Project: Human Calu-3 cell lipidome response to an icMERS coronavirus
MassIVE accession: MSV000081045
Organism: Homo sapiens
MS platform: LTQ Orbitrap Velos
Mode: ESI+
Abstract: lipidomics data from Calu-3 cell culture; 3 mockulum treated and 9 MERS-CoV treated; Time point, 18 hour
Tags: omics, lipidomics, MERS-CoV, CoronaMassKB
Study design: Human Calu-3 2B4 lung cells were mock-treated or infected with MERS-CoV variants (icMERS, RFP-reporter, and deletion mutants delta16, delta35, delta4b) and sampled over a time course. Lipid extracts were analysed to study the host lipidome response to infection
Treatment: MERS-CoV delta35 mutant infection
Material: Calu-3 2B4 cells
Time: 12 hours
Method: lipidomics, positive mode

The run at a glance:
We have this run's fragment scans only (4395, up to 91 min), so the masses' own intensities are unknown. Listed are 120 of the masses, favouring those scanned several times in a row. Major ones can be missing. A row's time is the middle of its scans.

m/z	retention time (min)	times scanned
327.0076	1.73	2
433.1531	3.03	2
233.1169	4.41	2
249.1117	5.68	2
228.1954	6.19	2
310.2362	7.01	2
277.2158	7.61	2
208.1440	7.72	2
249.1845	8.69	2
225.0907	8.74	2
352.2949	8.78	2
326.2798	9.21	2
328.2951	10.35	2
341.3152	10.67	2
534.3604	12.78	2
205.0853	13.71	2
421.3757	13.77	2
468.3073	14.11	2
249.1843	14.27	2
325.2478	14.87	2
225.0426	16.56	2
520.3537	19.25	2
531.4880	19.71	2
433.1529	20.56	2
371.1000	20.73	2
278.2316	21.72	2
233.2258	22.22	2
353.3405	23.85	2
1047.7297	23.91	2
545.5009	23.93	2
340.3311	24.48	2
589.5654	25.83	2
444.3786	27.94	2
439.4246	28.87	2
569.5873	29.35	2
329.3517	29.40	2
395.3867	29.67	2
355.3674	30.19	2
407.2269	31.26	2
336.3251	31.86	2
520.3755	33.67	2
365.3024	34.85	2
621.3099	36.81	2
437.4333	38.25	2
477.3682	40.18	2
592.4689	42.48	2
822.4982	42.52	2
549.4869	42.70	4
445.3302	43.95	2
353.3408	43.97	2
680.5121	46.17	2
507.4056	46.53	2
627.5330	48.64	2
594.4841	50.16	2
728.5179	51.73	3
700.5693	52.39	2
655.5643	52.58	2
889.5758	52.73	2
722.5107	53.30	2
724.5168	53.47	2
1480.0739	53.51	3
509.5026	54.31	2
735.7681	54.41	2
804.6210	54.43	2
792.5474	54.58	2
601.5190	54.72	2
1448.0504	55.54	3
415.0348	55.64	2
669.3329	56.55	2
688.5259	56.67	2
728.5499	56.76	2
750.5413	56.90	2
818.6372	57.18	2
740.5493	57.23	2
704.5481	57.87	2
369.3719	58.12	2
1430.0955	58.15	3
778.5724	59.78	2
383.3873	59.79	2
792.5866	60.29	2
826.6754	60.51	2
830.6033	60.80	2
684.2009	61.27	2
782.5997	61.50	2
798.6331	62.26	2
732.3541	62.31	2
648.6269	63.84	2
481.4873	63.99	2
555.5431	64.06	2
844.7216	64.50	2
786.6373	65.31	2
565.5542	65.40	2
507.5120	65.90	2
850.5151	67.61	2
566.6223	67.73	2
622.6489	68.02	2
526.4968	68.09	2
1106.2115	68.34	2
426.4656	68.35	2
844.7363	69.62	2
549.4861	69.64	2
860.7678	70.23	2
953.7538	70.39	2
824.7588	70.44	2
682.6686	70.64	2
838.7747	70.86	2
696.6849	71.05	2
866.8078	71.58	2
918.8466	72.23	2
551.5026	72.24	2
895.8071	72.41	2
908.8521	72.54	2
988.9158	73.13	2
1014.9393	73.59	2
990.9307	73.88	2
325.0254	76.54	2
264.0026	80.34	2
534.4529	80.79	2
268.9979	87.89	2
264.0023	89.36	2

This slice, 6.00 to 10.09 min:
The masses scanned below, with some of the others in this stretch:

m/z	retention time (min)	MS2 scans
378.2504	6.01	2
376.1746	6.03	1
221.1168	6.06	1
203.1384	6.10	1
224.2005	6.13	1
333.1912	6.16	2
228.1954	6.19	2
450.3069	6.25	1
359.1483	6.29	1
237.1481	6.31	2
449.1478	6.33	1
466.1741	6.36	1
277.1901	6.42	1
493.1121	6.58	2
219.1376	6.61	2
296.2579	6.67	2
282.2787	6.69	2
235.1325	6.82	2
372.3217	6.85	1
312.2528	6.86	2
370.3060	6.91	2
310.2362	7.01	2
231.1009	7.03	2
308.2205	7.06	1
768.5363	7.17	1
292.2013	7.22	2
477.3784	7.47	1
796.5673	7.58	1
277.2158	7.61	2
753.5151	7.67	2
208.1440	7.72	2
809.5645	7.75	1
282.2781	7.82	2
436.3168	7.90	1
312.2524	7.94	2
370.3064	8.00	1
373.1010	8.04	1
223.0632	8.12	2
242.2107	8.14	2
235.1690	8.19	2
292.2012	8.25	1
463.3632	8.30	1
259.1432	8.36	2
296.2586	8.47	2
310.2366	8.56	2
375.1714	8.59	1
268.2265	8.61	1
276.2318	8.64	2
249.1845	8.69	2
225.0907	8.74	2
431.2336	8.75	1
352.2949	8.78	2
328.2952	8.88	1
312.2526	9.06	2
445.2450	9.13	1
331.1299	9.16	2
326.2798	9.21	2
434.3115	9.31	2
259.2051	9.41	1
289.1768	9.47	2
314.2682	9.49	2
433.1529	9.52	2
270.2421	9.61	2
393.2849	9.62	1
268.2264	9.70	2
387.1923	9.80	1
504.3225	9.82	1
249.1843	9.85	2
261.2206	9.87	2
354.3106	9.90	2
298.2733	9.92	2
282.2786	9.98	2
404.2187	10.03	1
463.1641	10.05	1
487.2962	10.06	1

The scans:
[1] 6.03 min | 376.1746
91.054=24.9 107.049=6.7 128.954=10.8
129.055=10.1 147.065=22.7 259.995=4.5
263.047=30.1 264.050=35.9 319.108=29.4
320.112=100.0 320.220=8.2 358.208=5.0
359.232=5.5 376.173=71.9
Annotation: Best ion formula, uncertain: C20H26NO6+. A better scan would help confirm this. Confidence 0.80.
Peaks: 376.173: precursor; 320.112: C16H18NO6+ loss of C4H8; 264.050: C12H10NO6+; 147.065: C6H11O4+; 129.055: C6H9O3+; 107.049: C7H7O+; 91.054: C7H7+

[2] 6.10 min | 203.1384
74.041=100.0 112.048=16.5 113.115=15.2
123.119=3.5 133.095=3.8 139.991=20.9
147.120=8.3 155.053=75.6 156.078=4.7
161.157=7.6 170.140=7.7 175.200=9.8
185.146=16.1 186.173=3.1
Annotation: Best ion formula, uncertain: C9H19N2O3+. A better scan would help confirm this. Some main peaks are unassigned, so the spectrum may be mixed.

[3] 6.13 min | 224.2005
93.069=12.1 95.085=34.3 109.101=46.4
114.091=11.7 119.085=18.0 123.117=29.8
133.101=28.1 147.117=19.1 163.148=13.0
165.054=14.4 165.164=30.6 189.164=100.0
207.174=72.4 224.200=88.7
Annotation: Tentatively the lipid FA 14:2 amide (C14H25NO, [M+H]+). Confidence 0.74.
Peaks: 224.200: precursor; 207.174: C14H23O+ loss of NH3; 189.164: C14H21+ loss of H2O + NH3; 165.164: C12H21+ loss of C2H5NO; 163.148: C12H19+ loss of C2H7NO; 147.117: C11H15+; 123.117: C9H15+; 119.085: C9H11+; 114.091: C6H12NO+; 109.101: C8H13+; 95.085: C7H11+; 93.069: C7H9+

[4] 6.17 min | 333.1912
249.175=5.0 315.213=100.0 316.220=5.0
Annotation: Ion formula C17H25N4O3+; adduct and structure open. A better scan would help confirm this.

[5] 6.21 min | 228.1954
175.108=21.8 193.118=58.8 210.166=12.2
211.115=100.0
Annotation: Ion formula C13H26NO2+; adduct and structure open. A better scan would help confirm this. Some main peaks are unassigned, so the spectrum may be mixed.

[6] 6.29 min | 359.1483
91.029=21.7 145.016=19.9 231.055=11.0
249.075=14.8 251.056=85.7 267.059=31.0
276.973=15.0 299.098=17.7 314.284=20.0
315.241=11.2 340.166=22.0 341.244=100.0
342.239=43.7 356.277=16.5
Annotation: Best ion formula, uncertain: C20H23O6+.

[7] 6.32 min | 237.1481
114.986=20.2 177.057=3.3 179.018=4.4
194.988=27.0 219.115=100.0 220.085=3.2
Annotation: Ion formula C14H21O3+; adduct and structure open. A better scan would help confirm this. Some main peaks are unassigned, so the spectrum may be mixed.

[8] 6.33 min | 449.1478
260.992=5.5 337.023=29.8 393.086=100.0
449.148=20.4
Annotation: Best ion formula, uncertain: C19H31O8P2+. A better scan would help confirm this. Confidence 0.71.
Structure candidates for C19H30O8P2 [M+H]+, most likely first: CC(C)(C)c1ccc(OP2(=O)OCC3(COP(=O)(O)OC3)CO2)c(C(C)(C)C)c1 (0.32); not listed (0.68)
Peaks: 449.148: precursor; 393.086: C15H23O8P2+ loss of C4H8; 337.023: C11H15O8P2+; 260.992: C5H11O8P2+

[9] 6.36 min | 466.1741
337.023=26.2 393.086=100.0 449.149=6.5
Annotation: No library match. Formula candidates: C28H24N3O4+, score 0.53. Assuming C28H24N3O4+: fragments: 449.149 C28H21N2O4+, 393.086 C24H13N2O4+.

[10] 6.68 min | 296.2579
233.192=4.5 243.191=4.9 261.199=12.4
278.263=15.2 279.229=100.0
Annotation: Ion formula C18H34NO2+; adduct and structure open. A better scan would help confirm this.

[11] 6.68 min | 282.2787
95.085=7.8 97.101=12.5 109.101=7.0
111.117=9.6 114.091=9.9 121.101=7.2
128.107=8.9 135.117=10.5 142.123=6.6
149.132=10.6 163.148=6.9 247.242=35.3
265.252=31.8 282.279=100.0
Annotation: Tentatively the lipid FA 18:1 amide (C18H35NO, [M+H]+). Confidence 0.61.
Peaks: 282.279: precursor; 265.252: C18H33O+ loss of NH3; 247.242: C18H31+ loss of H2O + NH3; 149.132: C11H17+; 142.123: C8H16NO+; 135.117: C10H15+; 128.107: C7H14NO+; 121.101: C9H13+; 114.091: C6H12NO+; 111.117: C8H15+; 109.101: C8H13+; 97.101: C7H13+; 95.085: C7H11+

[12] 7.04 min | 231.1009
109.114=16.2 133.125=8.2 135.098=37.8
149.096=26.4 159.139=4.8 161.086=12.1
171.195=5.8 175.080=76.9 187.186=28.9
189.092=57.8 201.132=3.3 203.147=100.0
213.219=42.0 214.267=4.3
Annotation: Ion formula C14H15O3+; adduct and structure open. A better scan would help confirm this. Some main peaks are unassigned, so the spectrum may be mixed.

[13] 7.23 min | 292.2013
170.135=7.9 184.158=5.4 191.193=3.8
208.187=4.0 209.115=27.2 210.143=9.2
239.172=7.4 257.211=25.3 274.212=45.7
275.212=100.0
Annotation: Best ion formula, uncertain: C16H26N3O2+. A better scan would help confirm this.

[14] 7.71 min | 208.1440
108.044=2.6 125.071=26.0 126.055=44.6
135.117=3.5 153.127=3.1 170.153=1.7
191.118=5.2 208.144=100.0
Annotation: Best ion formula, uncertain: C11H18N3O+.

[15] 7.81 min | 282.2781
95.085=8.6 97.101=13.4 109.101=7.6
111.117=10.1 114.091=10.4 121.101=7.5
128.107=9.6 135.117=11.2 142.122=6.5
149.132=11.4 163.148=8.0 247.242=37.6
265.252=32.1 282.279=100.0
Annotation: Tentatively the lipid FA 18:1 amide (C18H35NO, [M+H]+). Confidence 0.61.
Peaks: 282.279: precursor; 265.252: C18H33O+ loss of NH3; 247.242: C18H31+ loss of H2O + NH3; 149.132: C11H17+; 142.122: C8H16NO+; 135.117: C10H15+; 128.107: C7H14NO+; 121.101: C9H13+; 114.091: C6H12NO+; 111.117: C8H15+; 109.101: C8H13+; 97.101: C7H13+; 95.085: C7H11+

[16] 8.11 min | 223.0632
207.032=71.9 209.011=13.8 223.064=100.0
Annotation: Reads as siloxane background ion. Confidence 0.95.

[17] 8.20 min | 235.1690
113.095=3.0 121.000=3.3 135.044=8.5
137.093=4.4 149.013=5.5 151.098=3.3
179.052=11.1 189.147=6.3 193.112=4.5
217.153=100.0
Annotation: Ion formula C15H23O2+; adduct and structure open. A better scan would help confirm this. Some main peaks are unassigned, so the spectrum may be mixed.

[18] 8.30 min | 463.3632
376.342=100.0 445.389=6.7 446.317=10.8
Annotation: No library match. Formula candidates: C26H47N4O3+, score 0.13.

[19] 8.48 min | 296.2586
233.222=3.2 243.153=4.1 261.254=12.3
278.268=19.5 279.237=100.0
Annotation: Ion formula C18H34NO2+; adduct and structure open. A better scan would help confirm this. Some main peaks are unassigned, so the spectrum may be mixed.

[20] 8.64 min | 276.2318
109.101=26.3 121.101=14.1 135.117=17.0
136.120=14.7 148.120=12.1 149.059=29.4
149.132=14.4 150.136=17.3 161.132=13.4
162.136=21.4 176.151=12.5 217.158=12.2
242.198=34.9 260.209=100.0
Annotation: Ion formula C18H30NO+; adduct and structure open. A better scan would help confirm this. Some main peaks are unassigned, so the spectrum may be mixed.

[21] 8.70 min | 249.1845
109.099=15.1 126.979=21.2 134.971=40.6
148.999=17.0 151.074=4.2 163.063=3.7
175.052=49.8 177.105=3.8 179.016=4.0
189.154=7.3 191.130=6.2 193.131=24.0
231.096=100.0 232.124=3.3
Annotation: Ion formula C16H25O2+; adduct and structure open. A better scan would help confirm this. Some main peaks are unassigned, so the spectrum may be mixed.

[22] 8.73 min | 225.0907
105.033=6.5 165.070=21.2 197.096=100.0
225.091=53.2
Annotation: [M+H-H2O]+ of C15H14O3; best candidate, uncertain: methyl 2-hydroxy-2,2-diphenylacetate, COC(=O)C(O)(c1ccccc1)c1ccccc1. Confidence 0.69.
Structure candidates for C15H14O3 [M+H-H2O]+, most likely first: methyl 2-hydroxy-2,2-diphenylacetate, COC(=O)C(O)(c1ccccc1)c1ccccc1 (0.69); not listed (0.31)
Peaks: 225.091: precursor; 197.096: C14H13O+ loss of CO; 165.070: C13H9+ loss of C2H4O2; 105.033: C7H5O+

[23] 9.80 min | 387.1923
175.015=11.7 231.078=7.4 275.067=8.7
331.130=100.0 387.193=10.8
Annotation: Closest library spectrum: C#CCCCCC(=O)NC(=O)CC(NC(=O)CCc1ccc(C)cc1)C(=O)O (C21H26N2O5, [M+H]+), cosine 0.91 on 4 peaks; too weak to name it. Formula candidates: C19H32O6P+, score 0.55; C24H28NaO3+, score 0.09. Assuming C19H32O6P+: assigned product ions: 331.130 C15H24O6P+, 275.067 C11H16O6P+, 231.078 C10H16O4P+, 175.015 C6H8O4P+. Neutral losses: C4H8 to 331.130.

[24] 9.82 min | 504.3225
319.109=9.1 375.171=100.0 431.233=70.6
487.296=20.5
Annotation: Best ion formula, uncertain: C29H47NO4P+. Confidence 0.59.
Structure candidates for C29H43O4P [M+NH4]+, most likely first: CC(C)(C)c1cc2c(c(C(C)(C)C)c1)OP(=O)(O)Oc1c(cc(C(C)(C)C)cc1C(C)(C)C)C2 (0.47); not listed (0.53)
Peaks: 487.296: C29H44O4P+ loss of NH3; 431.233: C25H36O4P+ loss of C4H11N; 375.171: C21H28O4P+; 319.109: C17H20O4P+

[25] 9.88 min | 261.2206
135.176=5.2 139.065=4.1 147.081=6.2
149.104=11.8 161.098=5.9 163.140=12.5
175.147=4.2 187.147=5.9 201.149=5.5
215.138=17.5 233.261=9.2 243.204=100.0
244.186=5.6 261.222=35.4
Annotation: Best ion formula, uncertain: C18H29O+. A better scan would help confirm this. Some main peaks are unassigned, so the spectrum may be mixed.

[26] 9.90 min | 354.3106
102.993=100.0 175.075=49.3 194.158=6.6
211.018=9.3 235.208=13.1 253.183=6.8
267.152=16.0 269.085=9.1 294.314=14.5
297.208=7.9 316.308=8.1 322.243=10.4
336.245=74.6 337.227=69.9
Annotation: Reads as siloxane background ion. A better scan would help confirm this. Confidence 0.93.

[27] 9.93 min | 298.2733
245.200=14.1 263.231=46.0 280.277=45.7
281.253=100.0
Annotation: Ion formula C18H36NO2+; adduct and structure open. Some main peaks are unassigned, so the spectrum may be mixed.

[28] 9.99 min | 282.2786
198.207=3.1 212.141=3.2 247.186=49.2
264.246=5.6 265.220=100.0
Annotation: Best ion formula, uncertain: C18H36NO+. Some main peaks are unassigned, so the spectrum may be mixed.

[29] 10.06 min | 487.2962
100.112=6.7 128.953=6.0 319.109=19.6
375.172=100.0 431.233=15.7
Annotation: [M+H]+ of C29H43O4P; best candidate, uncertain: CC(C)(C)c1cc2c(c(C(C)(C)C)c1)OP(=O)(O)Oc1c(cc(C(C)(C)C)cc1C(C)(C)C)C2. Confidence 0.52. Class: Organic phosphoric acids and derivatives.
Structure candidates for C29H43O4P [M+H]+, most likely first: CC(C)(C)c1cc2c(c(C(C)(C)C)c1)OP(=O)(O)Oc1c(cc(C(C)(C)C)cc1C(C)(C)C)C2 (0.52); CC(C)(C)c1ccc2c(C(C)(C)C)c1Cc1c(C(C)(C)C)ccc(c1C(C)(C)C)OP(=O)(O)O2 (0.04); COP1(=O)Oc2c(cc(C(C)(C)C)cc2C(C)(C)C)-c2cc(C(C)(C)C)cc(C(C)(C)C)c2O1 (0.04); CC(C)(C)c1cc2c(c(C(C)(C)C)c1)Cc1c(cc(C(C)(C)C)cc1C(C)(C)C)OP(=O)(O)O2 (0.04); not listed (0.36)
Peaks: 431.233: C25H36O4P+ loss of C4H8; 375.172: C21H28O4P+; 319.109: C17H20O4P+

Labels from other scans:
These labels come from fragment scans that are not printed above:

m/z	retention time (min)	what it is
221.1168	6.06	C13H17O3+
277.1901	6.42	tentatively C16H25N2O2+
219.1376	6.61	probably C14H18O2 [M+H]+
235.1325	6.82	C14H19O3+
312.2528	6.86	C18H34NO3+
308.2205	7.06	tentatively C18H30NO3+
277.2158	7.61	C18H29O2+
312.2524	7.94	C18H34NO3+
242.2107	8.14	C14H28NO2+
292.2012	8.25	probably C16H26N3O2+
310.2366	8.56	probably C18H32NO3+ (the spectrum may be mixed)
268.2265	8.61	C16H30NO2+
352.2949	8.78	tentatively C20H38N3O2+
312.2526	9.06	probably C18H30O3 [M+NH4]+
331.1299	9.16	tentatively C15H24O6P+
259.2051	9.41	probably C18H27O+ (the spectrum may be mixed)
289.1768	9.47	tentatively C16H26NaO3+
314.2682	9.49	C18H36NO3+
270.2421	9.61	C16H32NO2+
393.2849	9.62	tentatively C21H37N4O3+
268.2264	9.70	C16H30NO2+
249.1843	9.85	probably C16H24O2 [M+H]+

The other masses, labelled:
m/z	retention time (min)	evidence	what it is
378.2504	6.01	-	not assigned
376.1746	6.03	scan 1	tentatively C20H26NO6+
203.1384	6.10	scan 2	tentatively C9H19N2O3+ (the spectrum may be mixed)
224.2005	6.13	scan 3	tentatively FA 14:2 amide, C14H25NO [M+H]+
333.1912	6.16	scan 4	probably C17H25N4O3+
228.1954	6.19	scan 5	probably C13H26NO2+ (the spectrum may be mixed)
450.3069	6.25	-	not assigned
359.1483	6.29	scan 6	tentatively C20H23O6+
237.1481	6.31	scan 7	probably C14H21O3+ (the spectrum may be mixed)
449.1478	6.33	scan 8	tentatively C19H31O8P2+
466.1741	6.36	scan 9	not assigned
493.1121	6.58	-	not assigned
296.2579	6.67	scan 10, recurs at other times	probably C18H34NO2+ (perhaps background, or a peak's tail)
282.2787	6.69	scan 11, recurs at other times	tentatively FA 18:1 amide, C18H35NO [M+H]+, usually a lab contaminant (perhaps background, or a peak's tail)
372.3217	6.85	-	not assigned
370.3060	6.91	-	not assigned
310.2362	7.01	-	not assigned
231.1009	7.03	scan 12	probably C14H15O3+ (the spectrum may be mixed)
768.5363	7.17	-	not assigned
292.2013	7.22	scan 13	tentatively C16H26N3O2+
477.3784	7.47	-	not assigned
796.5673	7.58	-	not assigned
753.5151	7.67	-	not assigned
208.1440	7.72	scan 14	tentatively C11H18N3O+
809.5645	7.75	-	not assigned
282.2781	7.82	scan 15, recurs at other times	tentatively FA 18:1 amide, C18H35NO [M+H]+, usually a lab contaminant (perhaps background, or a peak's tail)
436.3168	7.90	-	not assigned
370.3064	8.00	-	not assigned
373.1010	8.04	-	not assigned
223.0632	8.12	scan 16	probably a siloxane background ion
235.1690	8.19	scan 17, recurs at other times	probably C15H23O2+ (the spectrum may be mixed) (perhaps background, or a peak's tail)
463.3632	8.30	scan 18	not assigned
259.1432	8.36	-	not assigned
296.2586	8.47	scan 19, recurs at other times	probably C18H34NO2+ (the spectrum may be mixed) (perhaps background, or a peak's tail)
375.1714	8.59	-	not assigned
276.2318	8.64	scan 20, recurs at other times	probably C18H30NO+ (the spectrum may be mixed) (perhaps background, or a peak's tail)
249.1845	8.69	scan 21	probably C16H25O2+ (the spectrum may be mixed)
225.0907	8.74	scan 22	tentatively methyl 2-hydroxy-2,2-diphenylacetate, C15H14O3 [M+H-H2O]+
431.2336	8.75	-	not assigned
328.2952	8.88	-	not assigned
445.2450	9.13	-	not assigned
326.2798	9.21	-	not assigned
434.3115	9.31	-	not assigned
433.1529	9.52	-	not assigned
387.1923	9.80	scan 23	not assigned
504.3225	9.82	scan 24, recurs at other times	tentatively C29H47NO4P+ (perhaps background, or a peak's tail)
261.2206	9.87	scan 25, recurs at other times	tentatively C18H29O+ (the spectrum may be mixed) (perhaps background, or a peak's tail)
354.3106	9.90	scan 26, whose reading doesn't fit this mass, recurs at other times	not assigned (perhaps background, or a peak's tail)
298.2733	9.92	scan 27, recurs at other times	probably C18H36NO2+ (the spectrum may be mixed) (perhaps background, or a peak's tail)
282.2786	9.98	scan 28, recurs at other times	tentatively C18H36NO+ (the spectrum may be mixed) (perhaps background, or a peak's tail)
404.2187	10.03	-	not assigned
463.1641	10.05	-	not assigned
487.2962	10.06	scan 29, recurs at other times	tentatively CC(C)(C)c1cc2c(c(C(C)(C)C)c1)OP(=O)(O)Oc1c(cc(C(C)(C)C)cc1C(C)(C)C)C2, C29H43O4P [M+H]+, usually a lab contaminant (perhaps background, or a peak's tail)